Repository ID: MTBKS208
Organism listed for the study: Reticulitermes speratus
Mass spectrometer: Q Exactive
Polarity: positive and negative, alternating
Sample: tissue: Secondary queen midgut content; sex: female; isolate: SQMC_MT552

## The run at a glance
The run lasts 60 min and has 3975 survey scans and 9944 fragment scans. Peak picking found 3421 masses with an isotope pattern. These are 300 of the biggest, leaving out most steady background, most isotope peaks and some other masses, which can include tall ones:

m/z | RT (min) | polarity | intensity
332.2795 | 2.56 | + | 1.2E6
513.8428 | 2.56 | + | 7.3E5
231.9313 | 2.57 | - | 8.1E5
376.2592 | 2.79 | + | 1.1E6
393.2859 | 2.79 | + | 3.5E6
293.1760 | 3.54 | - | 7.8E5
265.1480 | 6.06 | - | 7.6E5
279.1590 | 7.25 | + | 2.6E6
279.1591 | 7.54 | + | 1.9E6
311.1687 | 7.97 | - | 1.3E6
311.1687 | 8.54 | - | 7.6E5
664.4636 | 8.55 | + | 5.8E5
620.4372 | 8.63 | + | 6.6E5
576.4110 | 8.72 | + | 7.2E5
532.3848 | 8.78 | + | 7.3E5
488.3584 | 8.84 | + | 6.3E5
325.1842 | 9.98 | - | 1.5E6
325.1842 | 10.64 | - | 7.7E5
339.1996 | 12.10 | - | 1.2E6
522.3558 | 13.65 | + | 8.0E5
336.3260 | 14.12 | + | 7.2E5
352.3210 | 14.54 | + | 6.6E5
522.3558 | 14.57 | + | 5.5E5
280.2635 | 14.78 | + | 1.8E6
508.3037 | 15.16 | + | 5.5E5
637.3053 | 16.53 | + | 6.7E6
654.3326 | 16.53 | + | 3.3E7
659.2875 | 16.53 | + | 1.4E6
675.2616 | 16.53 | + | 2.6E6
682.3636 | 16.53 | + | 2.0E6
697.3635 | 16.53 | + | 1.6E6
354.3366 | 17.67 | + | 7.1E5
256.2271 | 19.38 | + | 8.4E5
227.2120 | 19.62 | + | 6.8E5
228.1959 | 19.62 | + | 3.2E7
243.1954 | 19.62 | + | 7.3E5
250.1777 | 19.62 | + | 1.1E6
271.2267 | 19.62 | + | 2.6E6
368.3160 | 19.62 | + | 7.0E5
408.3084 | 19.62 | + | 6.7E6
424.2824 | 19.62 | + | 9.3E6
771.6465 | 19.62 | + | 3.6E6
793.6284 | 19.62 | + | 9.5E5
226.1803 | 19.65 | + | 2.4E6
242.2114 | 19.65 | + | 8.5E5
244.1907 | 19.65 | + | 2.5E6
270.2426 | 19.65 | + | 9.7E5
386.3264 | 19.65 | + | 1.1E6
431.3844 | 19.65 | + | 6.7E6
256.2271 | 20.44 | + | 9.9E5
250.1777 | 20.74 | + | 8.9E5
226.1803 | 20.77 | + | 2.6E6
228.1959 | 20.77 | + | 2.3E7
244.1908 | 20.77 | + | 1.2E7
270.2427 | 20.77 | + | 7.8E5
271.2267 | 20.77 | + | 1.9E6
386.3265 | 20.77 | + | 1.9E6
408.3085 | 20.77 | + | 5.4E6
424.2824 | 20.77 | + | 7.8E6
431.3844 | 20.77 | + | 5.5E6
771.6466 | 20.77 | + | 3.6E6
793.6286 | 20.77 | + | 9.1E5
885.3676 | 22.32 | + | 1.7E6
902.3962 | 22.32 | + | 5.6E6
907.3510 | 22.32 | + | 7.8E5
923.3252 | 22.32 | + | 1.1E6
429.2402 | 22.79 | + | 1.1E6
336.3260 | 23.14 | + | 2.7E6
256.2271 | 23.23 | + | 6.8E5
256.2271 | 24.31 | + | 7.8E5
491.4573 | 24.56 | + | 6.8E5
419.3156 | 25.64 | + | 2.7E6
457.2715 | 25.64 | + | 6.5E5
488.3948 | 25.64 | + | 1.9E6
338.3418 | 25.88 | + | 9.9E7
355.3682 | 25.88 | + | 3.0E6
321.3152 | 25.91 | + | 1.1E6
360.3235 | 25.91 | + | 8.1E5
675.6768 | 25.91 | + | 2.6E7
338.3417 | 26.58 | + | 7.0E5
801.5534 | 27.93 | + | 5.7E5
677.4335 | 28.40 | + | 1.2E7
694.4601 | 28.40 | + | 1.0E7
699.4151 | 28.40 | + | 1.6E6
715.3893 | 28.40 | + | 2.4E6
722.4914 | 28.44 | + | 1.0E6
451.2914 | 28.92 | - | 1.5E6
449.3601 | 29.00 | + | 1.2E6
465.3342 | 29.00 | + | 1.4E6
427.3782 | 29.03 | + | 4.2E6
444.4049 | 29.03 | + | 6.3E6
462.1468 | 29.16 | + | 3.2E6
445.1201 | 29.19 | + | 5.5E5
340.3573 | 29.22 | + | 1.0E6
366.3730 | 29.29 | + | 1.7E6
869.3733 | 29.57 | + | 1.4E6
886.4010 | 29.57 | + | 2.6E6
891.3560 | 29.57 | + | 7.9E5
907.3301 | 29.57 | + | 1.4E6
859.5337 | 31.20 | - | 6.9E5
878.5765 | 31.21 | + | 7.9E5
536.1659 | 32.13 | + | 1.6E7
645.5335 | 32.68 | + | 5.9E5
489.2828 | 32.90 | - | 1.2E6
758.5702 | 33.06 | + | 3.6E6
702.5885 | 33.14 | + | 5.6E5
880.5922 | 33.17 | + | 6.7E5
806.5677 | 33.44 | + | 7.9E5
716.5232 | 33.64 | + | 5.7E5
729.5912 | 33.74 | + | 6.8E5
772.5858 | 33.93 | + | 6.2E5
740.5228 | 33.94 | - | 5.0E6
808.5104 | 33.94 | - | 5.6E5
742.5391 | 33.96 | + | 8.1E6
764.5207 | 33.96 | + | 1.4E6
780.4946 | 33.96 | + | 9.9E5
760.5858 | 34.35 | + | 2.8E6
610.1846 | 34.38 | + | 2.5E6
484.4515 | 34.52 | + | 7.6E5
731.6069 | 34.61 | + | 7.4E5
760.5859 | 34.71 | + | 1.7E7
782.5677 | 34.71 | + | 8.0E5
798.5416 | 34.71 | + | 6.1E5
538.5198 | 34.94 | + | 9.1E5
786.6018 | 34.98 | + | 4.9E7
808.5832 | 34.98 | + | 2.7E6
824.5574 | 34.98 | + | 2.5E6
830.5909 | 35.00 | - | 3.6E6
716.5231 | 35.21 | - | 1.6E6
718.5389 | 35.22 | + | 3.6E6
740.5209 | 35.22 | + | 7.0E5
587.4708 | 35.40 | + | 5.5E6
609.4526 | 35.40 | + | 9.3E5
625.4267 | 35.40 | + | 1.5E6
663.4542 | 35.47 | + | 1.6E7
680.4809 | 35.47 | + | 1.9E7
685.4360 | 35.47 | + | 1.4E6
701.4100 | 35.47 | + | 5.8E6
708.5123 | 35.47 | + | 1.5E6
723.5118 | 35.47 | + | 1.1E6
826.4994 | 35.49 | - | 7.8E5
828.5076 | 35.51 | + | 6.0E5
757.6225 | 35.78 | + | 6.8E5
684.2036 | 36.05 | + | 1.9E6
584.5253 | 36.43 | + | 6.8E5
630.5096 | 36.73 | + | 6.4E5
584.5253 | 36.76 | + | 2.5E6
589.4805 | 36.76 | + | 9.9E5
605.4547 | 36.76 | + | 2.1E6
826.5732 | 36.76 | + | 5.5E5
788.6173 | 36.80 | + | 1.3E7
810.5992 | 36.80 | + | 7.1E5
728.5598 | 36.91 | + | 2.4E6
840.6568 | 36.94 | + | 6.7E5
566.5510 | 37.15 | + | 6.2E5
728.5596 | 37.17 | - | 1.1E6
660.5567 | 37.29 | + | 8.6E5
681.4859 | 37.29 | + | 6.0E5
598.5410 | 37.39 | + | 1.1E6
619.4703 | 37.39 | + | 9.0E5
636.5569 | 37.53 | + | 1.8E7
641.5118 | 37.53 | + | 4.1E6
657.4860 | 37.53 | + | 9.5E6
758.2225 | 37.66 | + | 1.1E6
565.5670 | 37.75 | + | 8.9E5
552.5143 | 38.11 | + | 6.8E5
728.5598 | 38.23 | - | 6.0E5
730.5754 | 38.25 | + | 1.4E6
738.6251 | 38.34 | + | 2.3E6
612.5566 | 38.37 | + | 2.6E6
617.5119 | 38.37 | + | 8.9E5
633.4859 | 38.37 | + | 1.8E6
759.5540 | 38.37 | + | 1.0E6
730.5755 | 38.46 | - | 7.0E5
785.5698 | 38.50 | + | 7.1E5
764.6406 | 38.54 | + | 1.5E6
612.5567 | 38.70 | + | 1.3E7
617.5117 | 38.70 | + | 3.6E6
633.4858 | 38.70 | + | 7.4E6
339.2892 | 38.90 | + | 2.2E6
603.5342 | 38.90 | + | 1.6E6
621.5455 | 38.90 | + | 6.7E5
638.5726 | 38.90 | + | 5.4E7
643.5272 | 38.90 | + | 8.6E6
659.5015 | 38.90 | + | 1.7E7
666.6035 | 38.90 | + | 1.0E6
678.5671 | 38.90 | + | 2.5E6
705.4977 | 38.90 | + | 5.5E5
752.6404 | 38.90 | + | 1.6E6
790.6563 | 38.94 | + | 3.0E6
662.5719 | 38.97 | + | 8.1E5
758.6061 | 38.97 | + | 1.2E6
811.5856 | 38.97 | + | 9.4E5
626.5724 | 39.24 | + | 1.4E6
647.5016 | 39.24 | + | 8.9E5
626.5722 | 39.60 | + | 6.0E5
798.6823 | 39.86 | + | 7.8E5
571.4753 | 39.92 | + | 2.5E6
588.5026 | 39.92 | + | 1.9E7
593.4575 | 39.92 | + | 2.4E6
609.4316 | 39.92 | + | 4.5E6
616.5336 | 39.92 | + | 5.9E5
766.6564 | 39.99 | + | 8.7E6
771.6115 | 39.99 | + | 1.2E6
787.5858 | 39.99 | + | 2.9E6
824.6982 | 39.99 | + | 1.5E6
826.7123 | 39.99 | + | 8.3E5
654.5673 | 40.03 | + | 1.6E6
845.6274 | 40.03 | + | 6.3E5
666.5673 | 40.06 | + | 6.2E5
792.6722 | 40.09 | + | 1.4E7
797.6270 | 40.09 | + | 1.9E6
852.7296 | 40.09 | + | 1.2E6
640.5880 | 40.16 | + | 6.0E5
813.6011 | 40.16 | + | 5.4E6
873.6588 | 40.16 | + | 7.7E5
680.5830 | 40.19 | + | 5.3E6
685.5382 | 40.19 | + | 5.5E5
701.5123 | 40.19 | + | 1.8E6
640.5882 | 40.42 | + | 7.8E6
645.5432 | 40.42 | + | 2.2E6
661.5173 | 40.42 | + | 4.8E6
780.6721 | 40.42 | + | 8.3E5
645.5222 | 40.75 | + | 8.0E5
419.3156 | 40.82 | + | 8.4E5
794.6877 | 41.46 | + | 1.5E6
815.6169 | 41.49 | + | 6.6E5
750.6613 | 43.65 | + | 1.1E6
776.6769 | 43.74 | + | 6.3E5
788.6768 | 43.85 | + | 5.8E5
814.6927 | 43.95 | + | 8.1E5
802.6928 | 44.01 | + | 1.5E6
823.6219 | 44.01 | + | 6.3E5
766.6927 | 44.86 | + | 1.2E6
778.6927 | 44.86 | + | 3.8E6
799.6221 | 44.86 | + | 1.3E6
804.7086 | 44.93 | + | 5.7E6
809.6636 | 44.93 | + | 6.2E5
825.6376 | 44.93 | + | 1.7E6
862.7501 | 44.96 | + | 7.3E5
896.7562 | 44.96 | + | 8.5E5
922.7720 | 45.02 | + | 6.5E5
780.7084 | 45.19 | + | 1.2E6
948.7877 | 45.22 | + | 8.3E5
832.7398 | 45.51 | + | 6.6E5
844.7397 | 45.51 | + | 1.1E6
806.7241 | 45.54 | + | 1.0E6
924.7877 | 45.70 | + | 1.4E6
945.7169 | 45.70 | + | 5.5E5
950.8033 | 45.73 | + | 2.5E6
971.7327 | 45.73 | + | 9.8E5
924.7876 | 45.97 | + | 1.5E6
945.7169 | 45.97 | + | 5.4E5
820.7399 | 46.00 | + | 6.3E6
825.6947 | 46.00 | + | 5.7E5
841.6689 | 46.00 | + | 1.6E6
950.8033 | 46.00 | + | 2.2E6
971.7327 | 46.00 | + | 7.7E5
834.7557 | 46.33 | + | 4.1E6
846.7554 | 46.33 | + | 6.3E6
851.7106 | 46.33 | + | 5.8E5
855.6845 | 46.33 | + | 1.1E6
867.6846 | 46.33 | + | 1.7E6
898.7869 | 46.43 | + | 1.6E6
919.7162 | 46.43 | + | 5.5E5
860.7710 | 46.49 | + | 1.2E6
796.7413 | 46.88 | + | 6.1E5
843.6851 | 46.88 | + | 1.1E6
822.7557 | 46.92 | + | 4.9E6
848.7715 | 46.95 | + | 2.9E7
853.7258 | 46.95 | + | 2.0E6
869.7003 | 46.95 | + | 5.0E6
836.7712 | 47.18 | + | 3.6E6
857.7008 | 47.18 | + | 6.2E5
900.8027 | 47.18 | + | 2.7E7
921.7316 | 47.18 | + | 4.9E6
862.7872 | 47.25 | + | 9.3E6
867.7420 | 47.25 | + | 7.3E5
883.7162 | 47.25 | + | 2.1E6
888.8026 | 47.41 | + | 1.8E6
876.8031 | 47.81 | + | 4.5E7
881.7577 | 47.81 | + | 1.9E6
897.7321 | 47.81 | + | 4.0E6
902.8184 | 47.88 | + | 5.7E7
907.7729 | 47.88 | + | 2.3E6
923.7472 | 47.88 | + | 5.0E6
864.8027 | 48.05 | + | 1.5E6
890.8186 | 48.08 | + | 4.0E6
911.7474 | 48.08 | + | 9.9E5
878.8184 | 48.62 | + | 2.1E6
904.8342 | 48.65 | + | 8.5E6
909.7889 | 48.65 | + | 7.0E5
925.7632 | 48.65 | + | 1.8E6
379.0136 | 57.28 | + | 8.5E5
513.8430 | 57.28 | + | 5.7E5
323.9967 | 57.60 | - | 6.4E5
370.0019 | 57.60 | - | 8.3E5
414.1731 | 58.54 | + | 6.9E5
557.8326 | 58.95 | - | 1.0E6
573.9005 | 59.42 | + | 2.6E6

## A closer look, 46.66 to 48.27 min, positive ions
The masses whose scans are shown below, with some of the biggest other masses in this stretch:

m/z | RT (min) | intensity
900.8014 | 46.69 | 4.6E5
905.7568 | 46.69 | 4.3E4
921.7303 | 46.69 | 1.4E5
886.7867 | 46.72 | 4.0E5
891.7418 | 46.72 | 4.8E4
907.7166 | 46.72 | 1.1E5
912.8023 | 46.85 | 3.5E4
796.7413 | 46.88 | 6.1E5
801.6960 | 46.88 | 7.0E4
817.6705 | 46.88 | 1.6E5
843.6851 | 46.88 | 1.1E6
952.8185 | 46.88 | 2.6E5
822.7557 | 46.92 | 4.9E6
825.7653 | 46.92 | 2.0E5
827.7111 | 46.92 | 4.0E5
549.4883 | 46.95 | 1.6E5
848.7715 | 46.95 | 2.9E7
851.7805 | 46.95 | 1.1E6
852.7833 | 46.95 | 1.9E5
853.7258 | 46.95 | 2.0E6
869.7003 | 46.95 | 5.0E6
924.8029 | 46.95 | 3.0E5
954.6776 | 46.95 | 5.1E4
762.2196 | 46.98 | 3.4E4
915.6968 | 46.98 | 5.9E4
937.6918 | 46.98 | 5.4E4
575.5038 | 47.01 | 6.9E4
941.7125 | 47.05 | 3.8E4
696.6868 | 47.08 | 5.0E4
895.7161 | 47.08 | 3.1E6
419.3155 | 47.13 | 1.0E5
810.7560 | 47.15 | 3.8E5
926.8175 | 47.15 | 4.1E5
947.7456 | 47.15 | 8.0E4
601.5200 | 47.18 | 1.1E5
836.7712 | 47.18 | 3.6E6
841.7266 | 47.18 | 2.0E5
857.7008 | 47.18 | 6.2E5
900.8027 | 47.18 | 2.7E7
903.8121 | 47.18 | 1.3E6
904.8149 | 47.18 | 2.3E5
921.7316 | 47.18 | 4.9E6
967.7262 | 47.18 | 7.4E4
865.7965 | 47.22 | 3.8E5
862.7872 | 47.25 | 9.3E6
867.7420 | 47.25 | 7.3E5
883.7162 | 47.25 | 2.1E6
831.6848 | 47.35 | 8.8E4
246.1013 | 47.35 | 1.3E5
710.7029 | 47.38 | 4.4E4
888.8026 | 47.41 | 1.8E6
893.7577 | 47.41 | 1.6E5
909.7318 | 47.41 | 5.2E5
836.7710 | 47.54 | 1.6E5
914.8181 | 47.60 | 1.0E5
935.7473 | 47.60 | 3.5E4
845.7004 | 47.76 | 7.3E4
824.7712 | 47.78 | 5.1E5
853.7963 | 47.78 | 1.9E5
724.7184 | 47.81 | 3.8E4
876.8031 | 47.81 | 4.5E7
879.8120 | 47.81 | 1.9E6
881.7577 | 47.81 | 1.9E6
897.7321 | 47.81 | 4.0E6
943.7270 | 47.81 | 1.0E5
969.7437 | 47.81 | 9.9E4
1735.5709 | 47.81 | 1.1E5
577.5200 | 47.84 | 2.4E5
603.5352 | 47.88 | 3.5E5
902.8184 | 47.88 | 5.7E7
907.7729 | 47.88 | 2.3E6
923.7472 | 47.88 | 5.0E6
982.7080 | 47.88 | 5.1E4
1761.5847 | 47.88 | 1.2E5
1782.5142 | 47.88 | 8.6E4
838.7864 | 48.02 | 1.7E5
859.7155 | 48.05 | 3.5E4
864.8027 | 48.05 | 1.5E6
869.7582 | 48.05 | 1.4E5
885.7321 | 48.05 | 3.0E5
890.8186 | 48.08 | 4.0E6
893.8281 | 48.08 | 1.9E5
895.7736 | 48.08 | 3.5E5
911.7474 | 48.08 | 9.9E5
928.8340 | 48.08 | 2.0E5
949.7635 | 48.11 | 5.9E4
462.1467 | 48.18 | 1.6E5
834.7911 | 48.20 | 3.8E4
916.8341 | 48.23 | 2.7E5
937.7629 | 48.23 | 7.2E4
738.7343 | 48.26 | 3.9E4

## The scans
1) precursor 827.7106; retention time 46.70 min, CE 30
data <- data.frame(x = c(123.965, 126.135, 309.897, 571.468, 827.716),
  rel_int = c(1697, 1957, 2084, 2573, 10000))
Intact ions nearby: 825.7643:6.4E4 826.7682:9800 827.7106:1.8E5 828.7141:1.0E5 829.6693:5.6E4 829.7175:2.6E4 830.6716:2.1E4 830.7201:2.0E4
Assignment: Composition C51H96NaO6+; not identified further. Another ion of the same compound would help confirm this.

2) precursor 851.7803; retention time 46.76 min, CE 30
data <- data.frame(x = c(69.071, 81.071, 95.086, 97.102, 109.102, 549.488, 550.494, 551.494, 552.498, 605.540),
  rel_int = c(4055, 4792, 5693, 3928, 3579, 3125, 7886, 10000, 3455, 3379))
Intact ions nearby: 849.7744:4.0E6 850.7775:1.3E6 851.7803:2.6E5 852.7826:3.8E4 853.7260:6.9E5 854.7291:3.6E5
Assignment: Composition C52H103N2O6+; not identified further. Another ion of the same compound would help confirm this. (p = 0.98).
Fragment ions: 69.071: C5H9+ | 81.071: C6H9+ | 95.086: C7H11+ | 97.102: C7H13+ | 109.102: C8H13+ | 549.488: C35H65O4+ | 605.540: C38H71NO4+•

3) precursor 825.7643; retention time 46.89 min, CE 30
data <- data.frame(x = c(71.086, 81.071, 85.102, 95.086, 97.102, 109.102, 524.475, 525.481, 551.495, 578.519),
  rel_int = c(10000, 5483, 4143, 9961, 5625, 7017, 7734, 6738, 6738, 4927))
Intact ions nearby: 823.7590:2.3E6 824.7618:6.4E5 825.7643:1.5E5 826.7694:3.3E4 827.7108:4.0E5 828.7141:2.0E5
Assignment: Unassigned.

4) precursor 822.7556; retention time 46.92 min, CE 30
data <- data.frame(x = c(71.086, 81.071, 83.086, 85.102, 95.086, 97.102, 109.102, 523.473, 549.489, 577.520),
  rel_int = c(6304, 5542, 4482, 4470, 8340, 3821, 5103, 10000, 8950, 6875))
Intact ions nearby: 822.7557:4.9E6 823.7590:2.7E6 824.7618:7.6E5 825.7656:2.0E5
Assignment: This mass peaks at the same time as that of scan 1, and together they fit one molecule, C51H96O6, as [M+Na]+ there and [M+NH4]+ here. Lipid: TG 48:1 (C51H96O6, [M+NH4]+).
Fragment ions: 71.086: C5H11+ | 81.071: C6H9+ | 83.086: C6H11+ | 85.102: C6H13+ | 95.086: C7H11+ | 97.102: C7H13+ | 109.102: C8H13+ | 523.473: C33H63O4+ | 549.489: C35H65O4+ | 577.520: C37H69O4+

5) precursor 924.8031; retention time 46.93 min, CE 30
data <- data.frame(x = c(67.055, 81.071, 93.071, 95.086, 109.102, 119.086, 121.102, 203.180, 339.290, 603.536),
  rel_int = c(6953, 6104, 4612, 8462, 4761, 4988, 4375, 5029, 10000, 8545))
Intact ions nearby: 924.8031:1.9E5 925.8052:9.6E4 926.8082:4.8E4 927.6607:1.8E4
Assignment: Tentative composition C59H106NO6+.
Fragment ions: 67.055: C5H7+ | 81.071: C6H9+ | 93.071: C7H9+ | 95.086: C7H11+ | 109.102: C8H13+ | 119.086: C9H11+ | 121.102: C9H13+ | 203.180: C15H23+ | 339.290: C21H39O3+ | 603.536: C39H71O4+

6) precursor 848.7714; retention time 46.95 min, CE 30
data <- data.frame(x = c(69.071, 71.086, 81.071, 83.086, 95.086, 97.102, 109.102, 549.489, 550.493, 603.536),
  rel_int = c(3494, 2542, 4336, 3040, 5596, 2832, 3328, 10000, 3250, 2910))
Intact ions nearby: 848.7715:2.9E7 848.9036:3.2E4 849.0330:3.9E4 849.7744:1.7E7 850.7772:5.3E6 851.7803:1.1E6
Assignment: triacylglycerol; TG 50:2; C53H98O6; [M+NH4]+.
Fragment ions: 69.071: C5H9+ | 71.086: C5H11+ | 81.071: C6H9+ | 83.086: C6H11+ | 95.086: C7H11+ | 97.102: C7H13+ | 109.102: C8H13+ | 549.489: C35H65O4+ | 603.536: C39H71O4+

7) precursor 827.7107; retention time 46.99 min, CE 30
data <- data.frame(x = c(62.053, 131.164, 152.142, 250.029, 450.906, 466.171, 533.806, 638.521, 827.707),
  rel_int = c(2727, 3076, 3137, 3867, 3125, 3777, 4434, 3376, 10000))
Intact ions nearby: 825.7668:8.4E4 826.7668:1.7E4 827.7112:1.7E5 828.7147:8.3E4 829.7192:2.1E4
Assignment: Appears at about the same time as scan 4, and the two masses fit one molecule, C51H96O6, as [M+NH4]+ there and [M+Na]+ here. The ion is then C51H96NaO6+.

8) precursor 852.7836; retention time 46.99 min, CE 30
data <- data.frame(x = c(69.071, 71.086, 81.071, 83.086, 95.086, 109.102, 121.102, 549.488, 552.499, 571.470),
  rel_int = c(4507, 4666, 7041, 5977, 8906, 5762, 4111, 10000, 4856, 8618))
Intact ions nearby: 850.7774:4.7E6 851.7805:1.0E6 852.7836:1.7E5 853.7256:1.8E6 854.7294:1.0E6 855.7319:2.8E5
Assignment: No confident match or formula.

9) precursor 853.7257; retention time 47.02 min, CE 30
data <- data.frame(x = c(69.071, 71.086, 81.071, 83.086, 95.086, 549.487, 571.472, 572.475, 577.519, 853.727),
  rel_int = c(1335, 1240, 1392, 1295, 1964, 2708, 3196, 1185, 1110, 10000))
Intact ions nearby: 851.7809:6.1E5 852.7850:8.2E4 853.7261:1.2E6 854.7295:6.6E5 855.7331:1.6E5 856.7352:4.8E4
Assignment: Elutes with scan 6, and the two masses fit one molecule, C53H98O6, as [M+NH4]+ there and [M+Na]+ here. That would make the ion C53H98NaO6+.
Fragment ions: 69.071: C5H9+ | 71.086: C5H11+ | 81.071: C6H9+ | 83.086: C6H11+ | 95.086: C7H11+ | 549.487: C33H66NaO4+ | 577.519: C35H70NaO4+ | 853.727: C53H98NaO6+ (precursor)

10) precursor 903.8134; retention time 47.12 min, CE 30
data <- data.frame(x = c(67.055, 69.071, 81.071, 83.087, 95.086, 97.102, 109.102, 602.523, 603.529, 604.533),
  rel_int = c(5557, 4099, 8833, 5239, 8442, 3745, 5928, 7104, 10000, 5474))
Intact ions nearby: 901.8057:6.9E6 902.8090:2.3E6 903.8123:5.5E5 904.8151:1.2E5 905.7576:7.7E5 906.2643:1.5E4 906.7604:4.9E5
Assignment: Tentative composition C56H107N2O6+. Another ion of the same compound would help confirm this. (p = 0.79).
Fragment ions: 67.055: C5H7+ | 69.071: C5H9+ | 81.071: C6H9+ | 83.087: C6H11+ | 95.086: C7H11+ | 97.102: C7H13+ | 109.102: C8H13+ | 604.533: C38H70NO4+

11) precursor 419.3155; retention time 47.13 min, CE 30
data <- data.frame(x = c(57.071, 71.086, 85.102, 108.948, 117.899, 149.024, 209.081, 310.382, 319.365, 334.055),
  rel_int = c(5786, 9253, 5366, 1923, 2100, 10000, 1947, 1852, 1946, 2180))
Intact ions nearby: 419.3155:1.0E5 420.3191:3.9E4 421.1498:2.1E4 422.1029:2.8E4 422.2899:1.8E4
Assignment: Ion C26H43O4+, likely [M+H]+ of C26H42O4; structure open. (p = 0.95). Class: Benzene and substituted derivatives.
Fragment ions: 57.071: C4H9+ | 71.086: C5H11+ | 85.102: C6H13+ | 149.024: C8H5O3+ | 209.081: C11H13O4+

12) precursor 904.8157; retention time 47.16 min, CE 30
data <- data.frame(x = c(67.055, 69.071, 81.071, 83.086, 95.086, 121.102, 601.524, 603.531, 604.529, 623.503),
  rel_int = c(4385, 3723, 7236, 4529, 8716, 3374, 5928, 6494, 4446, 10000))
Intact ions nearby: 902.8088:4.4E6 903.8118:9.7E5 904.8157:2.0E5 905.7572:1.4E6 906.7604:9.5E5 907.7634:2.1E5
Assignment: No confident match or formula.

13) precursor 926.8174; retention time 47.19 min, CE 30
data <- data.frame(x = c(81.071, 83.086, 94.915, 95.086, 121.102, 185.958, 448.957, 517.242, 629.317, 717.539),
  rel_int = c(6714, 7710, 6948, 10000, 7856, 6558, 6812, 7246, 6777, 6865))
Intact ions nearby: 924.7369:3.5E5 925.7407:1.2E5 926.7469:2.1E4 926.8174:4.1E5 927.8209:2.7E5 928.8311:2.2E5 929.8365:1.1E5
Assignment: Composition C59H108NO6+; not identified further. Much of the strong signal is not assigned to this ion.

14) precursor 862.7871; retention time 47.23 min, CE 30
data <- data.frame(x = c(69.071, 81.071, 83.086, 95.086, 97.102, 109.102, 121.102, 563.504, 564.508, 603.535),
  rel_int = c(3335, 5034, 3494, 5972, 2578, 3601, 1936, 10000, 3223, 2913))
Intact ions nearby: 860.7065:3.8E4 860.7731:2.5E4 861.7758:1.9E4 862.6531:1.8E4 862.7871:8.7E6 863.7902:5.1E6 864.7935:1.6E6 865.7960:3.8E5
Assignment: [M+NH4]+ of TG 51:2, C54H100O6 (rule-based lipid annotation).
Fragment ions: 69.071: C5H9+ | 81.071: C6H9+ | 83.086: C6H11+ | 95.086: C7H11+ | 97.102: C7H13+ | 109.102: C8H13+ | 121.102: C9H13+ | 563.504: C36H67O4+ | 603.535: C39H71O4+

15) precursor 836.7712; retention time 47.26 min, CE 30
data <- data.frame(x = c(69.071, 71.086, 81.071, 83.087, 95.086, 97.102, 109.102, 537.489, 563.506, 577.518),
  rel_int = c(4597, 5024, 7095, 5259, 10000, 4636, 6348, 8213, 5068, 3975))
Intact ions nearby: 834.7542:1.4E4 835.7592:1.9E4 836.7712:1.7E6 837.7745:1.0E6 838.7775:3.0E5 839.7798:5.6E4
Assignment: Level 3: TG 49:1 | C52H98O6 | [M+NH4]+.
Fragment ions: 69.071: C5H9+ | 71.086: C5H11+ | 81.071: C6H9+ | 83.087: C6H11+ | 95.086: C7H11+ | 97.102: C7H13+ | 109.102: C8H13+ | 537.489: C34H65O4+ | 563.506: C36H67O4+

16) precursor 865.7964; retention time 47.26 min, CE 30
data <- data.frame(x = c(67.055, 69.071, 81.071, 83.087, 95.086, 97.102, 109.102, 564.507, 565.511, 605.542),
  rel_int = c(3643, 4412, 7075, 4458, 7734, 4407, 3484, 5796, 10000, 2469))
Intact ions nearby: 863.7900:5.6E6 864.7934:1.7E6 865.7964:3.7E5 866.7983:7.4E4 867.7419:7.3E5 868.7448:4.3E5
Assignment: Composition C53H105N2O6+; not identified further. Another ion of the same compound would help confirm this. (p = 0.98).
Fragment ions: 67.055: C5H7+ | 69.071: C5H9+ | 81.071: C6H9+ | 83.087: C6H11+ | 95.086: C7H11+ | 97.102: C7H13+ | 109.102: C8H13+

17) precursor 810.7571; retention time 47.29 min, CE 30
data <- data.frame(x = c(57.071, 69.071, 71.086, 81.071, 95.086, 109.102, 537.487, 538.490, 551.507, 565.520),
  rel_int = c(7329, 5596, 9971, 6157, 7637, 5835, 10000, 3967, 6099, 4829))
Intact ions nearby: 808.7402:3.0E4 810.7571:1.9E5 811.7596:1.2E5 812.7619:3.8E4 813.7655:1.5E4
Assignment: [M+NH4]+ of TG 47:0, C50H96O6 (rule-based lipid annotation).
Fragment ions: 57.071: C4H9+ | 69.071: C5H9+ | 71.086: C5H11+ | 81.071: C6H9+ | 95.086: C7H11+ | 109.102: C8H13+ | 565.520: C36H69O4+

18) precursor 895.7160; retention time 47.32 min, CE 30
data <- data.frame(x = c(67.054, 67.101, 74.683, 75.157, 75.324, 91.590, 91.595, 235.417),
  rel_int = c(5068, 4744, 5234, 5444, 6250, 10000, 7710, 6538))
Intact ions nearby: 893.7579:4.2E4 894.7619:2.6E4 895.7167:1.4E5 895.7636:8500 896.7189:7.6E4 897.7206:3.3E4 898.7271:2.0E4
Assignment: Composition C55H100KO6+; not identified further. Another ion of the same compound would help confirm this. Much of the strong signal is not assigned to this ion.

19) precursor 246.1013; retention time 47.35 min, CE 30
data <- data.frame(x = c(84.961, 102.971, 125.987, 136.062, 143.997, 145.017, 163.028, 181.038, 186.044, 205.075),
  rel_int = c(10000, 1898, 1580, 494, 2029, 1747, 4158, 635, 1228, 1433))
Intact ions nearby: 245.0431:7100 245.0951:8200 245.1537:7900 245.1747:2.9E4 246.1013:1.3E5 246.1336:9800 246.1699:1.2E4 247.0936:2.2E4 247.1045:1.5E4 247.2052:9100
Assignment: Likely calcium adduct ion: CaC9H20NO4+. (p = 0.85)

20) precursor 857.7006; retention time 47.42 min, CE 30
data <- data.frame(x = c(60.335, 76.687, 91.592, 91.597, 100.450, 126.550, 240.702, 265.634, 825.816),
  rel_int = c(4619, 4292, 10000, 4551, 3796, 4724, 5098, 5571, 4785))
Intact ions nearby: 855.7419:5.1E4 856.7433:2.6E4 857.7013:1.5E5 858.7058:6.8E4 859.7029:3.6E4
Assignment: Elutes with scan 15, and together they fit one molecule, C52H98O6, as [M+NH4]+ there and [M+K]+ here. The ion is then C52H98KO6+.

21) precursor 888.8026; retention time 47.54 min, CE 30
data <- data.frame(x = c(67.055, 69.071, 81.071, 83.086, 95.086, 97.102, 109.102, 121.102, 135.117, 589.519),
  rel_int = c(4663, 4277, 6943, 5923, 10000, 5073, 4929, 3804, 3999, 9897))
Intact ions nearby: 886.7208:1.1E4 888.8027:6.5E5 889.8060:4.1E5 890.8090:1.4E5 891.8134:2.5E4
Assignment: Lipid: TG 53:3 (C56H102O6, [M+NH4]+).
Fragment ions: 67.055: C5H7+ | 69.071: C5H9+ | 81.071: C6H9+ | 83.086: C6H11+ | 95.086: C7H11+ | 97.102: C7H13+ | 109.102: C8H13+ | 121.102: C9H13+ | 135.117: C10H15+ | 589.519: C38H69O4+

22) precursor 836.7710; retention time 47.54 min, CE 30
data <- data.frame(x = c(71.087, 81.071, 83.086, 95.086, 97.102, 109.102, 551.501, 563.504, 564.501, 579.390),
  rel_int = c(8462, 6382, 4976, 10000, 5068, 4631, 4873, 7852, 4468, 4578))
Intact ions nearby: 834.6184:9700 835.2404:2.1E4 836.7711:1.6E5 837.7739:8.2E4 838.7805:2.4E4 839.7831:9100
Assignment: Composition C52H102NO6+; not identified further. (p = 1.00). Class: Glycerolipids.
Fragment ions: 71.087: C5H11+ | 81.071: C6H9+ | 83.086: C6H11+ | 95.086: C7H11+ | 97.102: C7H13+ | 109.102: C8H13+ | 563.504: C36H67O4+ | 564.501: C35H66NO4+

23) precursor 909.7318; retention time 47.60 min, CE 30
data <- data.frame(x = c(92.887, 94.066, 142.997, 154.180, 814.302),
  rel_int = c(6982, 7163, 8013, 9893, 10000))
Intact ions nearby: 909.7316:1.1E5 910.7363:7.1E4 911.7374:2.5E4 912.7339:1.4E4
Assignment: Appears at about the same time as scan 21, and the two masses fit one molecule, C56H102O6, as [M+NH4]+ there and [M+K]+ here. The ion is then C56H102KO6+.

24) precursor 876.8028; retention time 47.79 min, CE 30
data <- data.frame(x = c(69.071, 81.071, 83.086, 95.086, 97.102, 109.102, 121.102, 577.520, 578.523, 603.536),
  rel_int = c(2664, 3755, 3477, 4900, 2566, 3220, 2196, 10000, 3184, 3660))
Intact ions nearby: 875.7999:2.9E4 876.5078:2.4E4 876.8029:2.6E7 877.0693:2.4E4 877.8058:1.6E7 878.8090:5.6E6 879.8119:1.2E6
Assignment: Lipid: TG 52:2 (C55H102O6, [M+NH4]+).
Fragment ions: 69.071: C5H9+ | 81.071: C6H9+ | 83.086: C6H11+ | 95.086: C7H11+ | 97.102: C7H13+ | 109.102: C8H13+ | 121.102: C9H13+ | 577.520: C37H69O4+ | 603.536: C39H71O4+

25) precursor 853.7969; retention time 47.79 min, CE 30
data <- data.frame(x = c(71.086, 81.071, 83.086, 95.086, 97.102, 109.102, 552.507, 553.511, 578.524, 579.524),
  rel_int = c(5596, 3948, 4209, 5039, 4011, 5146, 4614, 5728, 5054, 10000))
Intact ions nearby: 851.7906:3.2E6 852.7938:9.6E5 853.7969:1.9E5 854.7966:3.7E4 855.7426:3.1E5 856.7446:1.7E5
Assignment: No confident match or formula.

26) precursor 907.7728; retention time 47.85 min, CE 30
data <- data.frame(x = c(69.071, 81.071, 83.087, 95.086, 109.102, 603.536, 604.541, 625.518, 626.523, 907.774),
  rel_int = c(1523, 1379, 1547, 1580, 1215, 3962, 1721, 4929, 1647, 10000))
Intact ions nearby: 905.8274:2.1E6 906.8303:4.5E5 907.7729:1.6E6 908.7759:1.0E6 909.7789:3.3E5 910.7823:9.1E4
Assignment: Level 3: C57H104O6 | [M+Na]+ | TG 54:3 or isomer. Class: triacylglycerol.
Fragment ions: 69.071: C5H9+ | 81.071: C6H9+ | 83.087: C6H11+ | 95.086: C7H11+ | 109.102: C8H13+ | 603.536: C39H71O4+ | 625.518: C39H70NaO4+ | 907.774: C57H104NaO6+ (precursor)

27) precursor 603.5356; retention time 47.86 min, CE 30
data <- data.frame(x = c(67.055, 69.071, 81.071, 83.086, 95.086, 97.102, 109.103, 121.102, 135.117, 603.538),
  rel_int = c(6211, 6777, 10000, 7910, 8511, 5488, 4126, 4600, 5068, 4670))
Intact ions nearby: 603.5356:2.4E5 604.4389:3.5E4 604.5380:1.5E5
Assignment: Appears at about the same time as scan 26, which has this ion among its fragments, so it may be a piece broken off in the ion source. Going by this scan only: Ion C39H71O4+, likely [M+H-H2O]+ of C39H72O5; structure open. (p = 0.93). Class: Glycerolipids.
Fragment ions: 67.055: C5H7+ | 69.071: C5H9+ | 81.071: C6H9+ | 83.086: C6H11+ | 95.086: C7H11+ | 97.102: C7H13+ | 121.102: C9H13+ | 135.117: C10H15+ | 603.538: C39H71O4+ (precursor)

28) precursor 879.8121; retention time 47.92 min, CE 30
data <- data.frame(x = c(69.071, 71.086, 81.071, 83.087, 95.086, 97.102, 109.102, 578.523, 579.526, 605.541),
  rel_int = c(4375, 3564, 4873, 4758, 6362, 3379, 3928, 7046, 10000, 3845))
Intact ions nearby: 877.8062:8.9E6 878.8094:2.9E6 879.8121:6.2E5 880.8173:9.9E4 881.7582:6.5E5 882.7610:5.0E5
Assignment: Tentative composition C54H107N2O6+. Another ion of the same compound would help confirm this. (p = 0.88).
Fragment ions: 69.071: C5H9+ | 71.086: C5H11+ | 81.071: C6H9+ | 83.087: C6H11+ | 95.086: C7H11+ | 97.102: C7H13+ | 109.102: C8H13+ | 605.541: C38H71NO4+•

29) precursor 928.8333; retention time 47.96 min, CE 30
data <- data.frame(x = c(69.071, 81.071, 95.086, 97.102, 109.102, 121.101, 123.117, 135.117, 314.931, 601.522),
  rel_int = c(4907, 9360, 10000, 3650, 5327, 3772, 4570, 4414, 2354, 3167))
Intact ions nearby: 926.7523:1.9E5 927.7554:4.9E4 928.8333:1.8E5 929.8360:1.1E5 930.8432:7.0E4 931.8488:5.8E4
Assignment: Tentative composition C59H110NO6+.
Fragment ions: 69.071: C5H9+ | 81.071: C6H9+ | 95.086: C7H11+ | 97.102: C7H13+ | 109.102: C8H13+ | 121.101: C9H13+ | 123.117: C9H15+ | 135.117: C10H15+ | 601.522: C39H69O4+

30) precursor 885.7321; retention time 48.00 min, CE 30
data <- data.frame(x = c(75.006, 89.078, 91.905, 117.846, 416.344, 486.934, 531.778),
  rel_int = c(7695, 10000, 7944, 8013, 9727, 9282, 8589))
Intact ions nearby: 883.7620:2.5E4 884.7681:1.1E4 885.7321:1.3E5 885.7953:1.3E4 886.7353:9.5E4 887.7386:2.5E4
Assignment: Composition C54H102KO6+; not identified further. Another ion of the same compound would help confirm this. Much of the strong signal is not assigned to this ion.

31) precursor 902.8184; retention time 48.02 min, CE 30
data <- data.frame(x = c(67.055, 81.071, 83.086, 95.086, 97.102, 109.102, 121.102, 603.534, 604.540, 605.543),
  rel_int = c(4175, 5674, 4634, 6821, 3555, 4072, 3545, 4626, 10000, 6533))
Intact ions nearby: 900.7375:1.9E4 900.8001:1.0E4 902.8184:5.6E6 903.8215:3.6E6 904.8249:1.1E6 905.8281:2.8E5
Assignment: Appears at about the same time as scan 26, and the two masses fit one molecule, C57H104O6, as [M+Na]+ there and [M+NH4]+ here. [M+NH4]+ of TG 54:3, C57H104O6 (rule-based lipid annotation).
Fragment ions: 67.055: C5H7+ | 81.071: C6H9+ | 83.086: C6H11+ | 95.086: C7H11+ | 97.102: C7H13+ | 109.102: C8H13+ | 121.102: C9H13+

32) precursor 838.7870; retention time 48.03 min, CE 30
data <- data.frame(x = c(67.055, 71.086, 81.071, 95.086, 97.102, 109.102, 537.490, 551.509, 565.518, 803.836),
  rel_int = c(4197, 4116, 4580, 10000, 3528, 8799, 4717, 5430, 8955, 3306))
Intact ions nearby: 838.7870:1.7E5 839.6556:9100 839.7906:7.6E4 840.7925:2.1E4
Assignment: Ion C52H104NO6+, likely [M+NH4]+ of C52H100O6; structure open. (p = 0.95). Class: Glycerolipids.
Fragment ions: 67.055: C5H7+ | 71.086: C5H11+ | 81.071: C6H9+ | 95.086: C7H11+ | 97.102: C7H13+ | 109.102: C8H13+ | 537.490: C34H65O4+

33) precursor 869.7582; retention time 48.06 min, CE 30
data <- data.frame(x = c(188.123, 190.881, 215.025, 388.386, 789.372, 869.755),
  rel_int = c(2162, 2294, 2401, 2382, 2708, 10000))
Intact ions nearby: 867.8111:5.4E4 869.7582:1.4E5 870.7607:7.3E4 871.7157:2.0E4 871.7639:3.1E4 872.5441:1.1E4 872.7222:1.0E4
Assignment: Appears at about the same time as scan 30, and the two masses fit one molecule, C54H102O6, as [M+K]+ there and [M+Na]+ here. The ion is then C54H102NaO6+.

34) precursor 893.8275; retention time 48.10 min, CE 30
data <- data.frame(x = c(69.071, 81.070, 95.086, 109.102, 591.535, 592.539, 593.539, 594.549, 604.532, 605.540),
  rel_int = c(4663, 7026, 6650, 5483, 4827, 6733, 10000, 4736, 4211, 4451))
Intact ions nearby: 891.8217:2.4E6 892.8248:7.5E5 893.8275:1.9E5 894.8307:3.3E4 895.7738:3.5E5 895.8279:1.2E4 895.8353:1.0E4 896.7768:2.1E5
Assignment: Composition C55H109N2O6+; not identified further. Another ion of the same compound would help confirm this. (p = 0.97).
Fragment ions: 69.071: C5H9+ | 81.070: C6H9+ | 95.086: C7H11+ | 109.102: C8H13+ | 591.535: C38H71O4+ | 605.540: C38H71NO4+•

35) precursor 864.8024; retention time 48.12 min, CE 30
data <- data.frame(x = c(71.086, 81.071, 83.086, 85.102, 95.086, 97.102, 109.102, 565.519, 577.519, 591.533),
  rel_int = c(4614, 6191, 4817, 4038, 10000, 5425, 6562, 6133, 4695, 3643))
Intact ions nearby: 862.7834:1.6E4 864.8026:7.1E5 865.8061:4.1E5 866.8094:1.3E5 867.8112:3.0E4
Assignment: Comes out with scan 30, and together they fit one molecule, C54H102O6, as [M+K]+ there and [M+NH4]+ here. [M+NH4]+ of TG 51:1, C54H102O6 (rule-based lipid annotation).
Fragment ions: 71.086: C5H11+ | 81.071: C6H9+ | 83.086: C6H11+ | 85.102: C6H13+ | 95.086: C7H11+ | 97.102: C7H13+ | 109.102: C8H13+ | 577.519: C37H69O4+

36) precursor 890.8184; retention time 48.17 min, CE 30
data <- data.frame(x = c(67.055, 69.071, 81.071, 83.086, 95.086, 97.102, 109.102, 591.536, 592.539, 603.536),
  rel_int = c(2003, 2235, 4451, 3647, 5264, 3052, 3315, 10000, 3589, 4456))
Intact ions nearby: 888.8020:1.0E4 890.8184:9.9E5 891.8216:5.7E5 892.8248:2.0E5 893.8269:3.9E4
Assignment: triacylglycerol; TG 53:2; C56H104O6; [M+NH4]+.
Fragment ions: 67.055: C5H7+ | 69.071: C5H9+ | 81.071: C6H9+ | 83.086: C6H11+ | 95.086: C7H11+ | 97.102: C7H13+ | 109.102: C8H13+ | 591.536: C38H71O4+ | 603.536: C39H71O4+

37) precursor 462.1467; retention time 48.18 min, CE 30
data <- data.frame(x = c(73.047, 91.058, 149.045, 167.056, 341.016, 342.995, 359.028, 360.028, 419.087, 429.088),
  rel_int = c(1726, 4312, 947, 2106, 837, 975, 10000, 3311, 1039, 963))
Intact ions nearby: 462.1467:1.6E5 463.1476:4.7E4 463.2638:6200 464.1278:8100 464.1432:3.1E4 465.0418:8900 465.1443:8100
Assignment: Likely siloxane background ion. (p = 0.95)

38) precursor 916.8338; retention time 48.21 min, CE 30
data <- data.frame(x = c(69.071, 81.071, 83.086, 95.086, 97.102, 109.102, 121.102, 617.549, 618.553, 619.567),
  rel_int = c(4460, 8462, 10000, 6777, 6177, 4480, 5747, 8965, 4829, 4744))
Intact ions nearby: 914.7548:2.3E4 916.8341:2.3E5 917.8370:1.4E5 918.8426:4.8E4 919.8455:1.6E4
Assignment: Composition C58H110NO6+; not identified further. (p = 1.00). Class: Glycerolipids.
Fragment ions: 69.071: C5H9+ | 81.071: C6H9+ | 83.086: C6H11+ | 95.086: C7H11+ | 97.102: C7H13+ | 109.102: C8H13+ | 121.102: C9H13+ | 619.567: C40H75O4+

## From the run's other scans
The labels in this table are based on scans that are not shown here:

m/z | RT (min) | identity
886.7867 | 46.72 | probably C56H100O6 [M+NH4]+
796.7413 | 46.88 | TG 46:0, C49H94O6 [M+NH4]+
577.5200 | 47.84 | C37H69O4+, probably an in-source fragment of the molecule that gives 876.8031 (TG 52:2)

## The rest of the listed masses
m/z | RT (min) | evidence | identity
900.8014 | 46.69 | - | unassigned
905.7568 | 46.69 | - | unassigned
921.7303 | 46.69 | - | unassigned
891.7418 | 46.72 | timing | probably [M+Na]+ of the molecule that gives 886.7867 (C56H100O6)
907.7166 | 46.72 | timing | probably [M+K]+ of the molecule that gives 886.7867 (C56H100O6)
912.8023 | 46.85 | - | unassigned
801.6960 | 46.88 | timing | probably [M+Na]+ of the molecule that gives 796.7413 (TG 46:0)
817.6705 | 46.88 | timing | probably [M+K]+ of the molecule that gives 796.7413 (TG 46:0)
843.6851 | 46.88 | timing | probably [M+K]+ of the molecule that gives 822.7557 (TG 48:1)
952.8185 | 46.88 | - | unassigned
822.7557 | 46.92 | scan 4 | TG 48:1, C51H96O6 [M+NH4]+
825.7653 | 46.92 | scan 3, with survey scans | probably an isotope peak of 822.7557
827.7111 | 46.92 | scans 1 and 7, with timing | probably [M+Na]+ of the molecule that gives 822.7557 (TG 48:1)
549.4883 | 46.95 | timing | probably an in-source fragment of the molecule that gives 848.7715 (TG 50:2)
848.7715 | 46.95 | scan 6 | TG 50:2, C53H98O6 [M+NH4]+
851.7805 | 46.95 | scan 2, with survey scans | probably an isotope peak of 848.7715, and not the ion that its scan alone suggests
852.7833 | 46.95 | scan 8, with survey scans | probably an isotope peak of 848.7715
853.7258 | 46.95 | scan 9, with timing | probably [M+Na]+ of the molecule that gives 848.7715 (TG 50:2)
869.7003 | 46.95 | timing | probably [M+K]+ of the molecule that gives 848.7715 (TG 50:2)
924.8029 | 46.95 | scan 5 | tentatively C59H106NO6+
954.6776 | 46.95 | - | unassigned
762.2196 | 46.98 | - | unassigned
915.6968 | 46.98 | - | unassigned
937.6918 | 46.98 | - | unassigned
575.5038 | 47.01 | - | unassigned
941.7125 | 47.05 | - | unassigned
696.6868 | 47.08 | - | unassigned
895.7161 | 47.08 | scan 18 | probably C55H100KO6+ (the spectrum may be mixed)
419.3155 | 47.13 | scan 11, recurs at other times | probably C26H42O4 [M+H]+ (perhaps background, or a peak's tail)
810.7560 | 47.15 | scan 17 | TG 47:0, C50H96O6 [M+NH4]+
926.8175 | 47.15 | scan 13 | probably C59H108NO6+ (the spectrum may be mixed)
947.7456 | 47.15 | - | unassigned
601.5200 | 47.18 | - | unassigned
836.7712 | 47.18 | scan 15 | TG 49:1, C52H98O6 [M+NH4]+
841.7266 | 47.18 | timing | probably [M+Na]+ of the molecule that gives 836.7712 (TG 49:1)
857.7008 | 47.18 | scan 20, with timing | probably [M+K]+ of the molecule that gives 836.7712 (TG 49:1)
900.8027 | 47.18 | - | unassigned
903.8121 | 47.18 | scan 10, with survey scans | probably an isotope peak of 900.8027, and not the ion that its scan alone suggests
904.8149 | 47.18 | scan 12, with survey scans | probably an isotope peak of 900.8027
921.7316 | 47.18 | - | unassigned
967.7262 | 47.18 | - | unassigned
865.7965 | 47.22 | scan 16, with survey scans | probably an isotope peak of 862.7872, and not the ion that its scan alone suggests
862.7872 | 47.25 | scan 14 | TG 51:2, C54H100O6 [M+NH4]+
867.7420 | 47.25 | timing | probably [M+Na]+ of the molecule that gives 862.7872 (TG 51:2)
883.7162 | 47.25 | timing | probably [M+K]+ of the molecule that gives 862.7872 (TG 51:2)
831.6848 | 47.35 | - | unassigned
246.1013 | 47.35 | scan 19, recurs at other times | probably a calcium adduct ion (perhaps background, or a peak's tail)
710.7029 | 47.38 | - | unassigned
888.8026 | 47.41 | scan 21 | TG 53:3, C56H102O6 [M+NH4]+
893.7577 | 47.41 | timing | probably [M+Na]+ of the molecule that gives 888.8026 (TG 53:3)
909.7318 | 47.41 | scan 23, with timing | probably [M+K]+ of the molecule that gives 888.8026 (TG 53:3)
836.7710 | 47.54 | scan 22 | C52H102NO6+
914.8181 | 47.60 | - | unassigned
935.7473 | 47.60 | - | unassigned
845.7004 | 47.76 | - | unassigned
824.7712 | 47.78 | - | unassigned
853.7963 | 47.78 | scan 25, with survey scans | probably an isotope peak of 850.7871
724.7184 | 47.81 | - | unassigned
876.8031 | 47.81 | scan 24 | TG 52:2, C55H102O6 [M+NH4]+
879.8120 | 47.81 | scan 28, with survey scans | probably an isotope peak of 876.8031, and not the ion that its scan alone suggests
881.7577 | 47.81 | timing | probably [M+Na]+ of the molecule that gives 876.8031 (TG 52:2)
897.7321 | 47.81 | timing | probably [M+K]+ of the molecule that gives 876.8031 (TG 52:2)
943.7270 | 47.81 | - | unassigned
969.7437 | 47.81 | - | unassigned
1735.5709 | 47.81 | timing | probably [2M+NH4]+ of the molecule that gives 876.8031 (TG 52:2)
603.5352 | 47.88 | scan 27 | probably C39H72O5 [M+H-H2O]+
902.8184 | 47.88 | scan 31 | TG 54:3, C57H104O6 [M+NH4]+
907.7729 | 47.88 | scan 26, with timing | probably [M+Na]+ of the molecule that gives 902.8184 (TG 54:3)
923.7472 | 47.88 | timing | probably [M+K]+ of the molecule that gives 902.8184 (TG 54:3)
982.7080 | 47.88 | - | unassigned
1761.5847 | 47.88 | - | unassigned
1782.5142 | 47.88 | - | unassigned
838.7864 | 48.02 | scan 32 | probably C52H100O6 [M+NH4]+
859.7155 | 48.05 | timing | probably [M+K]+ of the molecule that gives 838.7864 (C52H100O6)
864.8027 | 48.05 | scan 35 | TG 51:1, C54H102O6 [M+NH4]+
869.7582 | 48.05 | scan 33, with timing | probably [M+Na]+ of the molecule that gives 864.8027 (TG 51:1)
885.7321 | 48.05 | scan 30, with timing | probably [M+K]+ of the molecule that gives 864.8027 (TG 51:1)
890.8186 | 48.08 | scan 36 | TG 53:2, C56H104O6 [M+NH4]+
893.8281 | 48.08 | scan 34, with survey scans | probably an isotope peak of 890.8186, and not the ion that its scan alone suggests
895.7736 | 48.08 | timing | probably [M+Na]+ of the molecule that gives 890.8186 (TG 53:2)
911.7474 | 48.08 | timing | probably [M+K]+ of the molecule that gives 890.8186 (TG 53:2)
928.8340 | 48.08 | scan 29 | tentatively C59H110NO6+
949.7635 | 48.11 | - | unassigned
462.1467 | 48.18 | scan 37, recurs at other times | probably a siloxane background ion (perhaps background, or a peak's tail)
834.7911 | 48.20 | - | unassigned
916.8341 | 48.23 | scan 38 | C58H110NO6+
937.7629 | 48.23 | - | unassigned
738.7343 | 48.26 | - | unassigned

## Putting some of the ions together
- At 46.72 min, 3 masses probably come from one molecule, C56H100O6: 886.7867 [M+NH4]+, 891.7418 [M+Na]+ and 907.7166 [M+K]+.
- At 46.88 min, 3 masses probably come from one molecule, TG 46:0 (C49H94O6): 796.7413 [M+NH4]+, 801.6960 [M+Na]+ and 817.6705 [M+K]+.
- At 46.92 min, 3 masses probably come from one molecule, TG 48:1 (C51H96O6): 822.7557 [M+NH4]+, 827.7111 [M+Na]+ and 843.6851 [M+K]+.
- At 46.95 min, 4 masses probably come from one molecule, TG 50:2 (C53H98O6): 848.7715 [M+NH4]+, 853.7258 [M+Na]+, 869.7003 [M+K]+ and 549.4883 fragment.
- At 47.18 min, 3 masses probably come from one molecule, TG 49:1 (C52H98O6): 836.7712 [M+NH4]+, 841.7266 [M+Na]+ and 857.7008 [M+K]+.
- At 47.25 min, 3 masses probably come from one molecule, TG 51:2 (C54H100O6): 862.7872 [M+NH4]+, 867.7420 [M+Na]+ and 883.7162 [M+K]+.
- At 47.41 min, 3 masses probably come from one molecule, TG 53:3 (C56H102O6): 888.8026 [M+NH4]+, 893.7577 [M+Na]+ and 909.7318 [M+K]+.
- At 47.81 min, 5 masses probably come from one molecule, TG 52:2 (C55H102O6): 876.8031 [M+NH4]+, 881.7577 [M+Na]+, 897.7321 [M+K]+, 1735.5709 [2M+NH4]+ and 577.5200 fragment.
- At 47.88 min, 3 masses probably come from one molecule, TG 54:3 (C57H104O6): 902.8184 [M+NH4]+, 907.7729 [M+Na]+ and 923.7472 [M+K]+.
- At 48.02 min, 2 masses probably come from one molecule, C52H100O6: 838.7864 [M+NH4]+ and 859.7155 [M+K]+.
- At 48.05 min, 3 masses probably come from one molecule, TG 51:1 (C54H102O6): 864.8027 [M+NH4]+, 869.7582 [M+Na]+ and 885.7321 [M+K]+.
- At 48.08 min, 3 masses probably come from one molecule, TG 53:2 (C56H104O6): 890.8186 [M+NH4]+, 895.7736 [M+Na]+ and 911.7474 [M+K]+.